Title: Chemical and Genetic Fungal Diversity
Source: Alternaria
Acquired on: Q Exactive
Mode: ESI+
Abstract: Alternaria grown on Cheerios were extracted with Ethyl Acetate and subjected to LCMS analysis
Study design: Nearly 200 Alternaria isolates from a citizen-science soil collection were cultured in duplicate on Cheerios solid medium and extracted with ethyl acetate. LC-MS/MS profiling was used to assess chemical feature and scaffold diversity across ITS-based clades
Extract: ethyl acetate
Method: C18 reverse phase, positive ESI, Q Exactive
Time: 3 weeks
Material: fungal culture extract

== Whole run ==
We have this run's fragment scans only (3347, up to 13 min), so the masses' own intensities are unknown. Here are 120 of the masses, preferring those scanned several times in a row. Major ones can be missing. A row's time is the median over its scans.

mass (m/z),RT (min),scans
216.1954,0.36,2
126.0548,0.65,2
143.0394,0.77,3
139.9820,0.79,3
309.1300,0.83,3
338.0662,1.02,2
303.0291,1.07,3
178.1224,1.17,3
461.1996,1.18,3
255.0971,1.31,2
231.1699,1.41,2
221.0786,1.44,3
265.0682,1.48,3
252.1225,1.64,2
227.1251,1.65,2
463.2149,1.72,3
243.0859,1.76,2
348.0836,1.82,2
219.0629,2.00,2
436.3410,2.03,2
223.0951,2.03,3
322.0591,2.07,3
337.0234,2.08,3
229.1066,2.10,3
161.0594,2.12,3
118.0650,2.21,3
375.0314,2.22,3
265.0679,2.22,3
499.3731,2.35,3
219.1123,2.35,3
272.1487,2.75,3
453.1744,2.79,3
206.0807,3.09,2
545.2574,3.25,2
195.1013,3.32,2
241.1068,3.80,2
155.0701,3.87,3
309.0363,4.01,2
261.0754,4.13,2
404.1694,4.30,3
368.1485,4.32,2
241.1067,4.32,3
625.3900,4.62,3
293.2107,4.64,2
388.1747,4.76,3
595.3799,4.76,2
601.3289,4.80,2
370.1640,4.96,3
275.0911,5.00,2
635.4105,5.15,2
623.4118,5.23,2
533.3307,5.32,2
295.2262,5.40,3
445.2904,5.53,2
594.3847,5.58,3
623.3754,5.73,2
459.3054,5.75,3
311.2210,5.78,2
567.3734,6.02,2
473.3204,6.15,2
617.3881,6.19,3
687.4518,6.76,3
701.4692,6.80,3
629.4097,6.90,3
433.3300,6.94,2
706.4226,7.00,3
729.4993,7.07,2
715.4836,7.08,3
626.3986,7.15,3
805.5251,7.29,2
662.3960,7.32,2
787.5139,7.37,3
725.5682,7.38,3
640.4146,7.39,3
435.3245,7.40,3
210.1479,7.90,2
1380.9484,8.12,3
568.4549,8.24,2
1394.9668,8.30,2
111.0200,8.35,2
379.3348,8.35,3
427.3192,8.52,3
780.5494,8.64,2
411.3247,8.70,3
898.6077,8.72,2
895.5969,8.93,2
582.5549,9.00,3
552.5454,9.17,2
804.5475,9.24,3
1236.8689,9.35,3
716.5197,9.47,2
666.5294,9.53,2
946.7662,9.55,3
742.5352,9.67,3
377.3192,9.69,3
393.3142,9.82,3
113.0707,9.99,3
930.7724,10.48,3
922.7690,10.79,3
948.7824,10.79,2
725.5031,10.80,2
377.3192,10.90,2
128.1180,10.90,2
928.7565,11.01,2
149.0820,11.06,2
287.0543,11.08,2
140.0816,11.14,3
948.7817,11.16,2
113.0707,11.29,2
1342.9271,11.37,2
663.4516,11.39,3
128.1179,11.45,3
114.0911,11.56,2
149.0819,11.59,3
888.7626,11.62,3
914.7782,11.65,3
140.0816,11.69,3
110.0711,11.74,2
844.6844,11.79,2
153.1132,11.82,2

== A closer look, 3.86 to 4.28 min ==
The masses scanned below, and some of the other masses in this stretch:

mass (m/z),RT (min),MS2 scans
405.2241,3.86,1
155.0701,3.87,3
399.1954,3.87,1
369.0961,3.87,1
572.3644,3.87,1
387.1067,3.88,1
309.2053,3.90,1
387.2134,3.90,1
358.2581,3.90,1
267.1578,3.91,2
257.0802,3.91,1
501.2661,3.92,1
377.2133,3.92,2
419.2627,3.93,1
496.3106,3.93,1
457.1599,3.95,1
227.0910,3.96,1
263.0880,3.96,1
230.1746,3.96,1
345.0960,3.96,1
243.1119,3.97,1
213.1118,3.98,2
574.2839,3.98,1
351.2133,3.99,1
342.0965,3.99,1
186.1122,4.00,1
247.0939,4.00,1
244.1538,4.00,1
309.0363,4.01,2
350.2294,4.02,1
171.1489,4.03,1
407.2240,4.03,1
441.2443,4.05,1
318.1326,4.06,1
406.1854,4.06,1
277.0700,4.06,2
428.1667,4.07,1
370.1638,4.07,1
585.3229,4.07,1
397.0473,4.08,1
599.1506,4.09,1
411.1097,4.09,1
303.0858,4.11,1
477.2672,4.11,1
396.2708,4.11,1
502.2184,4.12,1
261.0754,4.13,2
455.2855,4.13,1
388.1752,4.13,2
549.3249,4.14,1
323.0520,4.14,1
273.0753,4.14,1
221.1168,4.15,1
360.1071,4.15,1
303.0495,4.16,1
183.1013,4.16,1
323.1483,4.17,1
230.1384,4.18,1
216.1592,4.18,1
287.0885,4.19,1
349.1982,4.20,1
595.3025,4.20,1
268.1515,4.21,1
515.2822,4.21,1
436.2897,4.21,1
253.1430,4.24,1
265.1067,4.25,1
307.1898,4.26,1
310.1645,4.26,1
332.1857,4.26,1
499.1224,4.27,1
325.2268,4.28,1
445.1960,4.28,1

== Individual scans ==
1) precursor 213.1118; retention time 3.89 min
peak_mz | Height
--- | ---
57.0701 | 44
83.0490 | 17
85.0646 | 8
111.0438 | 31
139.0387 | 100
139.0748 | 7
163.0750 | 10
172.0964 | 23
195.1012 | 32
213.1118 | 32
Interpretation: The ion is C11H17O4+. (p = 1.00).
Peak assignments: 57.0701 C4H9+ (loss of C7H8O4); 83.0490 C5H7O+ (loss of C6H10O3); 85.0646 C5H9O+ (loss of C6H8O3); 111.0438 C6H7O2+ (loss of C5H10O2); 139.0387 C7H7O3+ (loss of C4H10O); 139.0748 C8H11O2+ (loss of C3H6O2); 163.0750 C10H11O2+; 195.1012 C11H15O3+ (loss of H2O); 213.1118 precursor

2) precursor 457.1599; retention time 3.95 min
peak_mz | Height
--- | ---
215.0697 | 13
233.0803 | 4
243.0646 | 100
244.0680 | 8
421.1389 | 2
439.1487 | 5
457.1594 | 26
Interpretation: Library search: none. Ranked ion formulas (unconfirmed): C23H25N2O8+ 0.88. The first would be C23H24N2O8 as [M+H]+. Assuming C23H25N2O8+: assigned ions: 439.1487 C23H23N2O7+, 243.0646 C14H11O4+, 215.0697 C13H11O3+.

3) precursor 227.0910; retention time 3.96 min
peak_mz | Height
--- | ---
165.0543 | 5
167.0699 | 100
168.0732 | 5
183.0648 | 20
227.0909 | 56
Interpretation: The ion is C11H15O5+. (p = 0.93).
Peak assignments: 165.0543 C9H9O3+ (loss of C2H6O2); 167.0699 C9H11O3+ (loss of C2H4O2); 183.0648 C9H11O4+ (loss of C2H4O); 227.0909 precursor

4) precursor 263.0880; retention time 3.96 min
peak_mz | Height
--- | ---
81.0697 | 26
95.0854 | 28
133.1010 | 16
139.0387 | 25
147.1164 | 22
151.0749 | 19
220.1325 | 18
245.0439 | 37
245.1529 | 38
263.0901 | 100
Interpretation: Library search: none. Formula: undetermined. Low-mass fragments fit 139.0387 C7H7O3+, 133.1010 C10H13+, 95.0854 C7H11+, 81.0697 C6H9+.

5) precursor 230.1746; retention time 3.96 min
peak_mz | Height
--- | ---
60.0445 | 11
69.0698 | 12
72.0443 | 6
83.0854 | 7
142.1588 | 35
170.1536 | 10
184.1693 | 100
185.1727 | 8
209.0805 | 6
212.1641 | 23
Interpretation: Ion C12H24NO3+, likely [M+H]+ of C12H23NO3; structure open. (p = 1.00).
Peak assignments: 60.0445 C2H6NO+ (loss of C10H18O2); 69.0698 C5H9+ (loss of C7H15NO3); 72.0443 C3H6NO+ (loss of C9H18O2); 83.0854 C6H11+ (loss of C6H13NO3); 142.1588 C9H20N+ (loss of C3H4O3); 170.1536 C10H20NO+ (loss of C2H4O2); 184.1693 C11H22NO+ (loss of CH2O2); 212.1641 C12H22NO2+ (loss of H2O)
Ranked candidates for C12H23NO3 [M+H]+: 0.19 2-acetamidodecanoic acid, CCCCCCCCC(NC(C)=O)C(=O)O; 0.81 none of these

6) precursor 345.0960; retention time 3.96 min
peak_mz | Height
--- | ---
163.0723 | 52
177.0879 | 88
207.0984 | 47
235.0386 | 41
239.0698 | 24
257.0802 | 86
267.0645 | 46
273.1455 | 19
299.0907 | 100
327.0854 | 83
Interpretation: Ion C18H17O7+, likely [M+H]+ of C18H16O7; structure open. (p = 0.99).
Peak assignments: 239.0698 C15H11O3+ (loss of C3H6O4); 257.0802 C15H13O4+ (loss of C3H4O3); 267.0645 C16H11O4+ (loss of C2H6O3); 299.0907 C17H15O5+ (loss of CH2O2); 327.0854 C18H15O6+ (loss of H2O)
Ranked candidates for C18H16O7 [M+H]+: 0.23 COc1cc(C=O)cc(-c2cc(C=CC(=O)O)cc(OC)c2O)c1O; 0.03 COC(=O)C(=Cc1ccc(O)c(O)c1)c1c(C=O)ccc(OC)c1O; 0.74 none of these

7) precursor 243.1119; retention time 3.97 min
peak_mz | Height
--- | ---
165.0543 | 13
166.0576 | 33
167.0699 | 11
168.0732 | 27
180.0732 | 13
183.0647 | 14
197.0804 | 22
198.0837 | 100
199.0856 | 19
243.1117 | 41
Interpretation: Best ion formula, uncertain: C14H15N2O2+.

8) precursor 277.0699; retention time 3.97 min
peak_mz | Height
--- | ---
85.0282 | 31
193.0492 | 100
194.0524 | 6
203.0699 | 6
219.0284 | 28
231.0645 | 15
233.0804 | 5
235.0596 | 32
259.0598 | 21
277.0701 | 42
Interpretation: Ion C14H13O6+, likely [M+H]+ of C14H12O6; structure open. (p = 0.97).
Peak assignments: 85.0282 C4H5O2+ (loss of C10H8O4); 193.0492 C10H9O4+ (loss of C4H4O2); 203.0699 C12H11O3+ (loss of C2H2O3); 219.0284 C11H7O5+ (loss of C3H6O); 231.0645 C13H11O4+ (loss of CH2O2); 233.0804 C13H13O4+ (loss of CO2); 235.0596 C12H11O5+ (loss of C2H2O); 259.0598 C14H11O5+ (loss of H2O); 277.0701 precursor

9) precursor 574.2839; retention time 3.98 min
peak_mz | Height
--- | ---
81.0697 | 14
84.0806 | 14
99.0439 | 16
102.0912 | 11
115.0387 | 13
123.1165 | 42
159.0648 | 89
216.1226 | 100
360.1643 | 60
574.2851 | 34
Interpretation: Best ion formula, uncertain: C27H44NO12+. (p = 0.78).
Peak assignments: 81.0697 C6H9+; 84.0806 C5H10N+; 99.0439 C5H7O2+; 102.0912 C5H12NO+; 115.0387 C5H7O3+; 123.1165 C9H15+; 159.0648 C7H11O4+; 216.1226 C10H18NO4+; 360.1643 C16H26NO8+; 574.2851 precursor

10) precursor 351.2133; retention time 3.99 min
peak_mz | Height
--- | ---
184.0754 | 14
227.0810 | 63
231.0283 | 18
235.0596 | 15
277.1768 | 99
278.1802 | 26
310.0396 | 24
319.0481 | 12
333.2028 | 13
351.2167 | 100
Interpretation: The ion is C18H32NaO5+. This scan alone may not settle the call.

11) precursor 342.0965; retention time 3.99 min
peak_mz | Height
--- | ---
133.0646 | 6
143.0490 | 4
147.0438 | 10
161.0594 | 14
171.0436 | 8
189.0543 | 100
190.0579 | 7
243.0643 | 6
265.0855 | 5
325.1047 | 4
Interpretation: The ion is C18H16NO6+. (p = 1.00). Likely class: Benzene and substituted derivatives.
Peak assignments: 133.0646 C9H9O+; 143.0490 C10H7O+ (loss of C8H9NO5); 147.0438 C9H7O2+ (loss of C9H9NO4); 161.0594 C10H9O2+ (loss of C8H7NO4); 171.0436 C11H7O2+ (loss of C7H9NO4); 189.0543 C11H9O3+ (loss of C7H7NO3); 243.0643 C14H11O4+ (loss of C4H5NO2); 265.0855 C17H13O3+ (loss of CH3NO3)

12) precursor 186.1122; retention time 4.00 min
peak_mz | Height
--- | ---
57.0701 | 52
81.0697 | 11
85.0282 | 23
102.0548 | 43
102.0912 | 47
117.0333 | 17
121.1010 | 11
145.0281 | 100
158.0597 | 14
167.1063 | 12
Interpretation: Ion C9H16NO3+, likely [M+H]+ of C9H15NO3; structure open. (p = 0.80).
Peak assignments: 57.0701 C4H9+ (loss of C5H7NO3); 81.0697 C6H9+ (loss of C3H7NO3); 85.0282 C4H5O2+ (loss of C5H11NO); 102.0548 C4H8NO2+ (loss of C5H8O); 102.0912 C5H12NO+ (loss of C4H4O2)

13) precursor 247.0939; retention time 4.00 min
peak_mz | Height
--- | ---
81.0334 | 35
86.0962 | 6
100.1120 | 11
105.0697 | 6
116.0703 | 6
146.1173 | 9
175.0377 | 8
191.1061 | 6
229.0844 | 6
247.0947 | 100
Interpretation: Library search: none. Formula: undetermined. Losses from the precursor: H2O to 229.0844. Low-mass fragments fit 116.0703 C5H10NO2+, 105.0697 C8H9+, 100.1120 C6H14N+, 86.0962 C5H12N+, 81.0334 C5H5O+. Possible markers: 86.0962 (leucine or isoleucine immonium).

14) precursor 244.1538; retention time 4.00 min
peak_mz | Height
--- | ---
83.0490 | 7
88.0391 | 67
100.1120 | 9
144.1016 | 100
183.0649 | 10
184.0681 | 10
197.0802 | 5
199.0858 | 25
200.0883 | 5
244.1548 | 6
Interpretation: The ion is C12H22NO4+. (p = 0.99). Likely class: Carboxylic acids and derivatives.
Peak assignments: 83.0490 C5H7O+ (loss of C7H15NO3); 88.0391 C3H6NO2+ (loss of C9H16O2); 100.1120 C6H14N+ (loss of C6H8O4); 144.1016 C7H14NO2+ (loss of C5H8O2); 244.1548 precursor

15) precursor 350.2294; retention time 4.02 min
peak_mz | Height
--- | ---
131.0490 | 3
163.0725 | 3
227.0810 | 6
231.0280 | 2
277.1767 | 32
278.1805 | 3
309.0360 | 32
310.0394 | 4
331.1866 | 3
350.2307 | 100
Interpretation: Best ion formula, uncertain: C18H33NNaO4+. Another ion of the same compound would help confirm this.

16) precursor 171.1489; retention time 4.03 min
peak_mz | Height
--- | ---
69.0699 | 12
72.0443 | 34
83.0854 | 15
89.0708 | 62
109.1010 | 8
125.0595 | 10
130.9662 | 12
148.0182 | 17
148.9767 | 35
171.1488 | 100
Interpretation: Tentatively 3-Cyclohexyl-1,1-dimethylurea, CN(C)C(=O)NC1CCCCC1 or a related isomer (C9H18N2O, [M+H]+). (p = 0.56).
Peak assignments: 69.0699 C5H9+ (loss of C4H10N2O); 72.0443 C3H6NO+ (loss of C6H13N); 83.0854 C6H11+ (loss of C3H8N2O); 89.0708 C3H9N2O+ (loss of C6H10); 109.1010 C8H13+ (loss of CH6N2O); 171.1488 precursor
Ranked candidates for C9H18N2O [M+H]+: 0.48 3-Cyclohexyl-1,1-dimethylurea, CN(C)C(=O)NC1CCCCC1; 0.52 none of these

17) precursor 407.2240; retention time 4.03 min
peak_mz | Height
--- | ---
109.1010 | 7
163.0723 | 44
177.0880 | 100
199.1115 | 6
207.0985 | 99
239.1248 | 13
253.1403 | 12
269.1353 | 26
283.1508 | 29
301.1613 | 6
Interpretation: Ion C15H31N6O7+, likely [M+H]+ of C15H30N6O7; structure open. (p = 0.75).
Peak assignments: 109.1010 C8H13+; 163.0723 C6H7N6+; 177.0880 C7H9N6+; 207.0985 C8H11N6O+; 301.1613 C11H21N6O4+ (loss of C4H10O3)
Ranked candidates for C15H30N6O7 [M+H]+: 0.49 COCOCN(COC)c1nc(N(CO)COC)nc(N(COC)COC)n1; 0.51 none of these

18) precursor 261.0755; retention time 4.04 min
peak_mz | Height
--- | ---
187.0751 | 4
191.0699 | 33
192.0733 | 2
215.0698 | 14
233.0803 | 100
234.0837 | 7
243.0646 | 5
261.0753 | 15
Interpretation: The ion is C14H13O5+. (p = 1.00).
Peak assignments: 191.0699 C11H11O3+ (loss of C3H2O2); 215.0698 C13H11O3+ (loss of CH2O2); 233.0803 C13H13O4+ (loss of CO); 243.0646 C14H11O4+ (loss of H2O); 261.0753 precursor

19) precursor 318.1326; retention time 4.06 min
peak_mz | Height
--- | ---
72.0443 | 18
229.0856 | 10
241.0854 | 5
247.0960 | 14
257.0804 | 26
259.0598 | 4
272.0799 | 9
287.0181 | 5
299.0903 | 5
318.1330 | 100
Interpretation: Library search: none. Ranked ion formulas (unconfirmed): C17H20NO5+ 0.86. The first would be C17H19NO5 as [M+H]+. Assuming C17H20NO5+: assigned ions: 259.0598 C14H11O5+, 257.0804 C15H13O4+, 247.0960 C14H15O4+, 241.0854 C15H13O3+, 229.0856 C14H13O3+, 72.0443 C3H6NO+. Losses from the precursor: C3H9N to 259.0598.

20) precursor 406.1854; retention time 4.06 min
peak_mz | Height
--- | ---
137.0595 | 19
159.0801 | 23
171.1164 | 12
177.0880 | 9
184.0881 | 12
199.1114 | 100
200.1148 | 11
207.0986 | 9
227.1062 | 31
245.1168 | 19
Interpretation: The ion is C21H28NO7+. (p = 0.97).
Peak assignments: 137.0595 C8H9O2+; 159.0801 C11H11O+; 171.1164 C13H15+; 184.0881 C13H12O+•; 199.1114 C14H15O+; 227.1062 C15H15O2+ (loss of C6H13NO5); 245.1168 C15H17O3+ (loss of C6H11NO4)

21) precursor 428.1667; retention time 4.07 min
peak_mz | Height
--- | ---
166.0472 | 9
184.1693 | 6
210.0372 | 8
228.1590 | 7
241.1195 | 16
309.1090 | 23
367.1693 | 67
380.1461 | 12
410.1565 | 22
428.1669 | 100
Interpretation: Ion C21H27NNaO7+, likely [M+Na]+ of C21H27NO7; structure open. (p = 0.95).
Peak assignments: 166.0472 C6H9NNaO3+; 184.1693 C11H22NO+; 210.0372 C7H9NNaO5+; 228.1590 C12H22NO3+; 241.1195 C14H18NaO2+ (loss of C7H9NO5); 309.1090 C17H18NaO4+ (loss of C4H9NO3); 380.1461 C20H23NNaO5+ (loss of CH4O2); 410.1565 C21H25NNaO6+ (loss of H2O); 428.1669 precursor

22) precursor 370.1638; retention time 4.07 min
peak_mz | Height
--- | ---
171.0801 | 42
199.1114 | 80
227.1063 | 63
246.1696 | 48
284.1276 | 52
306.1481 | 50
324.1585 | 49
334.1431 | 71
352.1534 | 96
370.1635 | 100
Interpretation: The ion is C21H24NO5+. (p = 1.00).
Peak assignments: 171.0801 C12H11O+ (loss of C9H13NO4); 199.1114 C14H15O+ (loss of C7H9NO4); 227.1063 C15H15O2+ (loss of C6H9NO3); 284.1276 C17H18NO3+ (loss of C4H6O2); 306.1481 C20H20NO2+ (loss of CH2O2 + H2O); 324.1585 C20H22NO3+ (loss of CH2O2); 334.1431 C21H20NO3+ (loss of 2 H2O); 352.1534 C21H22NO4+ (loss of H2O); 370.1635 precursor

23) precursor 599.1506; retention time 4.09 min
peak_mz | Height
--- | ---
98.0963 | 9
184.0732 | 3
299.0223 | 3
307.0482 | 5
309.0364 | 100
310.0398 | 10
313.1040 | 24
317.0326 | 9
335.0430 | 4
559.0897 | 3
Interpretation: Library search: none. Ranked ion formulas (unconfirmed): C25H31N2O13S+ 0.09. Low-mass fragments fit 98.0963 C6H12N+.

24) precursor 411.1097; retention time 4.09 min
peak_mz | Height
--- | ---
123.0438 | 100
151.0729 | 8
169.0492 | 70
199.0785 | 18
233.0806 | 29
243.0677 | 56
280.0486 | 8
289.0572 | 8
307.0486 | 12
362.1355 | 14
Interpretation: Ion C19H23O8S+, likely [M+H]+ of C19H22O8S; structure open. (p = 0.92).
Peak assignments: 123.0438 C7H7O2+; 169.0492 C8H9O4+; 199.0785 C10H15O2S+; 233.0806 C13H13O4+ (loss of C6H10O4S); 243.0677 C11H15O4S+ (loss of C8H8O4); 307.0486 C11H15O8S+ (loss of C8H8); 362.1355 C19H22O7+•
Ranked candidates for C19H22O8S [M+H]+: 0.30 Cyclothiocurvularin A, CC1CCCC2SCC(O)(C(=O)O)C2C(=O)c2c(O)cc(O)cc2CC(=O)O1; 0.70 none of these

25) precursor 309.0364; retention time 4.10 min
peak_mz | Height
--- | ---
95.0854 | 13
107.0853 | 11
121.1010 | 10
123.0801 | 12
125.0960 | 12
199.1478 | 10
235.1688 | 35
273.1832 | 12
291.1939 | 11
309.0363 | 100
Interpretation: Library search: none. Formula: undetermined. Low-mass fragments fit 125.0960 C8H13O+, 123.0801 C8H11O+, 107.0853 C8H11+, 95.0854 C7H11+.

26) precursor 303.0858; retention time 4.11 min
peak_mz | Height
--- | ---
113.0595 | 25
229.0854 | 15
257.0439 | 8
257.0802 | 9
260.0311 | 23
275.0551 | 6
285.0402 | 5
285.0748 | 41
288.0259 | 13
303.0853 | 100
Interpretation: Ion C16H15O6+, likely [M+H]+ of C16H14O6; structure open. (p = 0.90).
Peak assignments: 113.0595 C6H9O2+ (loss of C10H6O4); 229.0854 C14H13O3+ (loss of C2H2O3); 257.0439 C14H9O5+ (loss of C2H6O); 257.0802 C15H13O4+ (loss of CH2O2); 260.0311 C13H8O6+•; 275.0551 C14H11O6+ (loss of C2H4); 285.0748 C16H13O5+ (loss of H2O); 303.0853 precursor

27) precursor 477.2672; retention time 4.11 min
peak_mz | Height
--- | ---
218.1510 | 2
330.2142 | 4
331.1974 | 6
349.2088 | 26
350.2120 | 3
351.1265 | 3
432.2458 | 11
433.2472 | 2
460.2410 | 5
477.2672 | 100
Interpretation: Ion C22H38N4NaO6+, likely [M+Na]+ of C22H38N4O6; structure open. (p = 0.99). Likely class: Carboxylic acids and derivatives.
Peak assignments: 218.1510 C12H21NNaO+; 330.2142 C17H29N3NaO2+ (loss of C5H9NO4); 351.1265 C13H20N4NaO6+ (loss of C9H18); 432.2458 C21H35N3NaO5+ (loss of CH3NO); 460.2410 C22H35N3NaO6+ (loss of NH3); 477.2672 precursor

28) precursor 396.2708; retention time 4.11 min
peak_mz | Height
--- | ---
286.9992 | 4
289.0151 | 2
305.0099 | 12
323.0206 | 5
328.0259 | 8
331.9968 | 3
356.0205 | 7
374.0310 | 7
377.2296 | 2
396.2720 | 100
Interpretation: The ion is C20H39NNaO5+. Another ion of the same compound would help confirm this.

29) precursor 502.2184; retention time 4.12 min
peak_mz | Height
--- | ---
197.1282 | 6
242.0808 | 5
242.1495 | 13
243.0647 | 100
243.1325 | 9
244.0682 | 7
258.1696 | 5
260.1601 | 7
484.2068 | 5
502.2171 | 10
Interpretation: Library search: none. Ranked ion formulas (unconfirmed): C25H32N3O8+ 0.15.

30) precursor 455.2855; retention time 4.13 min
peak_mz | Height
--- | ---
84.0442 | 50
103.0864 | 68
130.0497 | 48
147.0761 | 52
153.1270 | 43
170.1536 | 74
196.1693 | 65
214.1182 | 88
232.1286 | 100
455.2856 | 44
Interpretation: Comes out with scan 27, and the two masses fit one molecule, C22H38N4O6, as [M+Na]+ there and [M+H]+ here. So this ion is probably C22H39N4O6+.
Peak assignments: 84.0442 C4H6NO+; 103.0864 C4H11N2O+; 130.0497 C5H8NO3+; 147.0761 C5H11N2O3+; 153.1270 C10H17O+; 170.1536 C10H20NO+; 196.1693 C12H22NO+; 214.1182 C9H16N3O3+; 232.1286 C9H18N3O4+; 455.2856 precursor

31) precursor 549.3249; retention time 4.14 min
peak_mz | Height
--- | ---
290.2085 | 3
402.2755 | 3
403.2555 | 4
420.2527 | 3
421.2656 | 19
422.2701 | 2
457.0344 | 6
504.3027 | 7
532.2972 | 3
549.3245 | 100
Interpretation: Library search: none. Formula: undetermined. Losses from the precursor: NH3 to 532.2972, CH3NO to 504.3027.

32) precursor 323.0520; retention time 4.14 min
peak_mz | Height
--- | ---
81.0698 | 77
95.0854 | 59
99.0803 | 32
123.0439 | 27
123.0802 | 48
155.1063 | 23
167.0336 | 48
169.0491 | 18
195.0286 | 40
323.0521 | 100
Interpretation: Best ion formula, uncertain: C16H12NaO6+. This scan alone may not settle the call.

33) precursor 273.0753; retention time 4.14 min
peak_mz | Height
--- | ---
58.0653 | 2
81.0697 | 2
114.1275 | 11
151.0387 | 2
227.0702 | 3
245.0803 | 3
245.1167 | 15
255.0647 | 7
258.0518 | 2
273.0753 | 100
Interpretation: The ion is C15H13O5+.

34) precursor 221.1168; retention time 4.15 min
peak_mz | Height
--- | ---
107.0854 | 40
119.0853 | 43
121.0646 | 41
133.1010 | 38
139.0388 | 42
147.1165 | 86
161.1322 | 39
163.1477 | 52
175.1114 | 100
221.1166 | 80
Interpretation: Ion C13H17O3+, likely [M+H]+ of C13H16O3; structure open. (p = 0.78).
Peak assignments: 107.0854 C8H11+ (loss of C5H6O3); 119.0853 C9H11+ (loss of C4H6O3); 121.0646 C8H9O+ (loss of C5H8O2); 133.1010 C10H13+ (loss of C3H4O3); 139.0388 C7H7O3+ (loss of C6H10); 147.1165 C11H15+ (loss of C2H2O3); 175.1114 C12H15O+ (loss of CH2O2); 221.1166 precursor

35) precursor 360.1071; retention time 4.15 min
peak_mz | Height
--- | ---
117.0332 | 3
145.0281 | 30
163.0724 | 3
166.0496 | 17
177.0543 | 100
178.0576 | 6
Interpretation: Ion C18H18NO7+, likely [M+H]+ of C18H17NO7; structure open. (p = 0.97). Likely class: Cinnamic acids and derivatives.
Peak assignments: 145.0281 C9H5O2+; 166.0496 C8H8NO3+ (loss of C10H10O4); 177.0543 C10H9O3+ (loss of C8H9NO4)

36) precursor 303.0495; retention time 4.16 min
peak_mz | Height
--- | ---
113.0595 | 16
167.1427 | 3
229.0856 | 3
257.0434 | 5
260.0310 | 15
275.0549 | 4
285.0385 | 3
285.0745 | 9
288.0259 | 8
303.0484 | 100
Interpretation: The ion is C15H11O7+.

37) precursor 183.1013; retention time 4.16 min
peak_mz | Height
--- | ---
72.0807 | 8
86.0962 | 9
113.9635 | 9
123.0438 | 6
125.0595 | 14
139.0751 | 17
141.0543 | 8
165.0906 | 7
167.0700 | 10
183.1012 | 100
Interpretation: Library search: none. Formula: undetermined. Losses from the precursor: H2O to 165.0906, C3H6 to 141.0543. Low-mass fragments fit 141.0543 C7H9O3+, 125.0595 C7H9O2+, 123.0438 C7H7O2+, 72.0807 C4H10N+.

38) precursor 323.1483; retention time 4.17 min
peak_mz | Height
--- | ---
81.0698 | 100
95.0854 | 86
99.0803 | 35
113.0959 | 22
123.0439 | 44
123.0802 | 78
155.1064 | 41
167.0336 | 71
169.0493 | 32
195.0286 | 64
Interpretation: [M+H]+ of C17H22O6; best candidate, uncertain: COC1CCCC(C)OC(=O)Cc2cc(O)cc(O)c2C(=O)C1. (p = 0.58).
Peak assignments: 81.0698 C6H9+; 95.0854 C7H11+; 99.0803 C6H11O+; 113.0959 C7H13O+; 123.0439 C7H7O2+; 123.0802 C8H11O+; 155.1064 C9H15O2+ (loss of C8H8O4); 167.0336 C8H7O4+ (loss of C9H16O2); 169.0493 C8H9O4+ (loss of C9H14O2); 195.0286 C9H7O5+ (loss of C8H16O)
Ranked candidates for C17H22O6 [M+H]+: 0.58 COC1CCCC(C)OC(=O)Cc2cc(O)cc(O)c2C(=O)C1; 0.05 COC1CCC(=O)c2c(O)cc(O)cc2CC(=O)OC(C)CC1; 0.37 none of these

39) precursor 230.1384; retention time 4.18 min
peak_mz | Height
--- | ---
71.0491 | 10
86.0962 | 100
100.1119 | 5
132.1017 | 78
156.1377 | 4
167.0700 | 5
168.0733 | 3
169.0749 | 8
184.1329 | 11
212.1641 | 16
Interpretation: Ion C11H20NO4+, likely [M+H]+ of C11H19NO4; structure open. (p = 0.90). Likely class: Carboxylic acids and derivatives.
Peak assignments: 71.0491 C4H7O+ (loss of C7H13NO3); 86.0962 C5H12N+ (loss of C6H8O4); 100.1119 C6H14N+ (loss of C5H6O4); 132.1017 C6H14NO2+ (loss of C5H6O2); 167.0700 C9H11O3+; 184.1329 C10H18NO2+ (loss of CH2O2)

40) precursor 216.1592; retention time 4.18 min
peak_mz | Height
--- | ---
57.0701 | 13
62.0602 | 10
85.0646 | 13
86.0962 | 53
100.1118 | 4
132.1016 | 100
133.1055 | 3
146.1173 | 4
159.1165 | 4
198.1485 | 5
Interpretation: Ion C11H22NO3+, likely [M+H]+ of C11H21NO3; structure open. (p = 0.97). Likely class: Carboxylic acids and derivatives.
Peak assignments: 57.0701 C4H9+ (loss of C7H13NO3); 62.0602 C2H8NO+ (loss of C9H14O2); 85.0646 C5H9O+ (loss of C6H13NO2); 86.0962 C5H12N+ (loss of C6H10O3); 100.1118 C6H14N+ (loss of C5H8O3); 132.1016 C6H14NO2+ (loss of C5H8O); 198.1485 C11H20NO2+ (loss of H2O)
Ranked candidates for C11H21NO3 [M+H]+: 0.05 4-methyl-2-(3-methylbutanoylamino)pentanoic acid, CC(C)CC(=O)NC(CC(C)C)C(=O)O (in silico); 0.05 4-methyl-2-(2-methylbutanoylamino)pentanoic acid, CCC(C)C(=O)NC(CC(C)C)C(=O)O; 0.90 none of these

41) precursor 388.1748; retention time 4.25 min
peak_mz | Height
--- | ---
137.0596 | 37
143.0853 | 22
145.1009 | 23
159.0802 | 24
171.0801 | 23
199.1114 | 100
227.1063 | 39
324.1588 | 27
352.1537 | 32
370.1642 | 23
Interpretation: Ion C21H26NO6+, likely [M+H]+ of C21H25NO6; structure open. (p = 0.92).
Peak assignments: 137.0596 C8H9O2+; 143.0853 C11H11+; 145.1009 C11H13+; 159.0802 C11H11O+; 171.0801 C12H11O+; 199.1114 C14H15O+ (loss of C7H11NO5); 227.1063 C15H15O2+ (loss of C6H11NO4); 324.1588 C20H22NO3+ (loss of CH2O2 + H2O); 352.1537 C21H22NO4+ (loss of 2 H2O); 370.1642 C21H24NO5+ (loss of H2O)
Ranked candidates for C21H25NO6 [M+H]+: 0.19 CC=C(C=C(C)C=CC=CC=C(C)C(=O)C1C(=O)NC2(O)CCOC12)C(=O)O; 0.04 CC=C(C=C(C)C=CC=CC=C(C)C(=O)C12OC1C(C)(O)NC2=O)C(=O)OC (in silico); 0.77 none of these

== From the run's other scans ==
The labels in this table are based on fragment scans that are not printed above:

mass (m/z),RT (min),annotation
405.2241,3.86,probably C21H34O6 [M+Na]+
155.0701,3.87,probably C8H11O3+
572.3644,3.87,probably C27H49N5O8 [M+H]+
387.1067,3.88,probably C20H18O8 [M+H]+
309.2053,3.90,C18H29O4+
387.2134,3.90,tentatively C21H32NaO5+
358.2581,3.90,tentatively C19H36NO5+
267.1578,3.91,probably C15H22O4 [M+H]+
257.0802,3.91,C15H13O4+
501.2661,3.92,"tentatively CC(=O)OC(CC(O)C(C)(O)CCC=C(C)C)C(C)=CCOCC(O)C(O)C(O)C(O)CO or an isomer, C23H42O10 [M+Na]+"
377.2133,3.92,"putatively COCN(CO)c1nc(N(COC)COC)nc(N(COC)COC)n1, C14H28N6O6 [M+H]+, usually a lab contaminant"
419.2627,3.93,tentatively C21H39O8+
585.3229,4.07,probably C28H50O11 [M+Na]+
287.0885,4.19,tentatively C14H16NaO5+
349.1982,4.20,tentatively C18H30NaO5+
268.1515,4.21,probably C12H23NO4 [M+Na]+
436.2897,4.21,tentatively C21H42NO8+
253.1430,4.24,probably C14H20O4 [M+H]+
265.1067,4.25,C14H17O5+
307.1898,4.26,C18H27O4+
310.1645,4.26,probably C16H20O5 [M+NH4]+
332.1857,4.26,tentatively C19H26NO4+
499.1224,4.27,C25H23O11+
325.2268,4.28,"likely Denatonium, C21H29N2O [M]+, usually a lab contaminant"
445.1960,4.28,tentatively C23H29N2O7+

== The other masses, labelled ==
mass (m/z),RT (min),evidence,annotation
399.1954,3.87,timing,"probably [M+Na]+ of the molecule that gives 377.2133 (putatively COCN(CO)c1nc(N(COC)COC)nc(N(COC)COC)n1), usually a lab contaminant"
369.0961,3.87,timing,probably [M+H-H2O]+ of the molecule that gives 387.1067 (C20H18O8)
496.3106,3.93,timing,probably [M+NH4]+ of the molecule that gives 501.2661 (C23H42O10)
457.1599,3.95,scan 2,not assigned
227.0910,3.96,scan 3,C11H15O5+
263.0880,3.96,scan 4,not assigned
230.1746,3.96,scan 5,probably C12H23NO3 [M+H]+
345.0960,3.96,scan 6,probably C18H16O7 [M+H]+
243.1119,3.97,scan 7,tentatively C14H15N2O2+
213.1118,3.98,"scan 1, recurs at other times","C11H17O4+ (perhaps background, or a peak's tail)"
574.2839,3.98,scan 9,tentatively C27H44NO12+
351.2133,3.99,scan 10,probably C18H32NaO5+
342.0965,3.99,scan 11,C18H16NO6+
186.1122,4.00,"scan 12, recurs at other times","probably C9H15NO3 [M+H]+ (perhaps background, or a peak's tail)"
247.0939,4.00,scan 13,not assigned
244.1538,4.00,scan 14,C12H22NO4+
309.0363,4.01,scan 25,not assigned
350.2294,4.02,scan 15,tentatively C18H33NNaO4+
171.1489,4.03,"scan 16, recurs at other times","tentatively 3-Cyclohexyl-1,1-dimethylurea or an isomer, C9H18N2O [M+H]+ (perhaps background, or a peak's tail)"
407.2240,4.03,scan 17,probably C15H30N6O7 [M+H]+
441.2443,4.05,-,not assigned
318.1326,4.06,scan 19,not assigned
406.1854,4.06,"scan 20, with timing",probably [M+H]+ of the molecule that gives 428.1667 (C21H27NO7)
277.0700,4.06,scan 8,probably C14H12O6 [M+H]+
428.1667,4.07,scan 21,probably C21H27NO7 [M+Na]+
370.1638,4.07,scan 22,C21H24NO5+
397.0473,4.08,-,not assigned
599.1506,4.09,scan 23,not assigned
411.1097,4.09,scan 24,probably C19H22O8S [M+H]+
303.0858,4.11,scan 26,probably C16H14O6 [M+H]+
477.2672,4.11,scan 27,probably C22H38N4O6 [M+Na]+
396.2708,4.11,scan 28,probably C20H39NNaO5+
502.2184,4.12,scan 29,not assigned
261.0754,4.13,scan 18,C14H13O5+
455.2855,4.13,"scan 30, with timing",probably [M+H]+ of the molecule that gives 477.2672 (C22H38N4O6)
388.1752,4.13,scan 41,probably C21H25NO6 [M+H]+
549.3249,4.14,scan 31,not assigned
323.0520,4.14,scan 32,tentatively C16H12NaO6+
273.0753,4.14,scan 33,probably C15H13O5+
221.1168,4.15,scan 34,probably C13H16O3 [M+H]+
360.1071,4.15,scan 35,probably C18H17NO7 [M+H]+
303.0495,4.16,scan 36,probably C15H11O7+
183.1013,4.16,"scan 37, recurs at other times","not assigned (perhaps background, or a peak's tail)"
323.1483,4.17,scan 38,"tentatively COC1CCCC(C)OC(=O)Cc2cc(O)cc(O)c2C(=O)C1, C17H22O6 [M+H]+"
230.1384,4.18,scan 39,probably C11H19NO4 [M+H]+
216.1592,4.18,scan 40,probably C11H21NO3 [M+H]+
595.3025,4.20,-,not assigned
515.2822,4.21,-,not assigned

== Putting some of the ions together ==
- At 3.88 min, 2 masses probably come from one molecule, C20H18O8: 387.1067 [M+H]+ and 369.0961 [M+H-H2O]+.
- At 3.92 min, 2 masses probably come from one molecule, tentatively CC(=O)OC(CC(O)C(C)(O)CCC=C(C)C)C(C)=CCOCC(O)C(O)C(O)C(O)CO or an isomer (C23H42O10): 501.2661 [M+Na]+ and 496.3106 [M+NH4]+.
- At 3.92 min, 2 masses probably come from one molecule, putatively COCN(CO)c1nc(N(COC)COC)nc(N(COC)COC)n1 (C14H28N6O6), usually a lab contaminant: 377.2133 [M+H]+ and 399.1954 [M+Na]+.
- At 4.07 min, 2 masses probably come from one molecule, C21H27NO7: 428.1667 [M+Na]+ and 406.1854 [M+H]+.
- At 4.11 min, 2 masses probably come from one molecule, C22H38N4O6: 477.2672 [M+Na]+ and 455.2855 [M+H]+.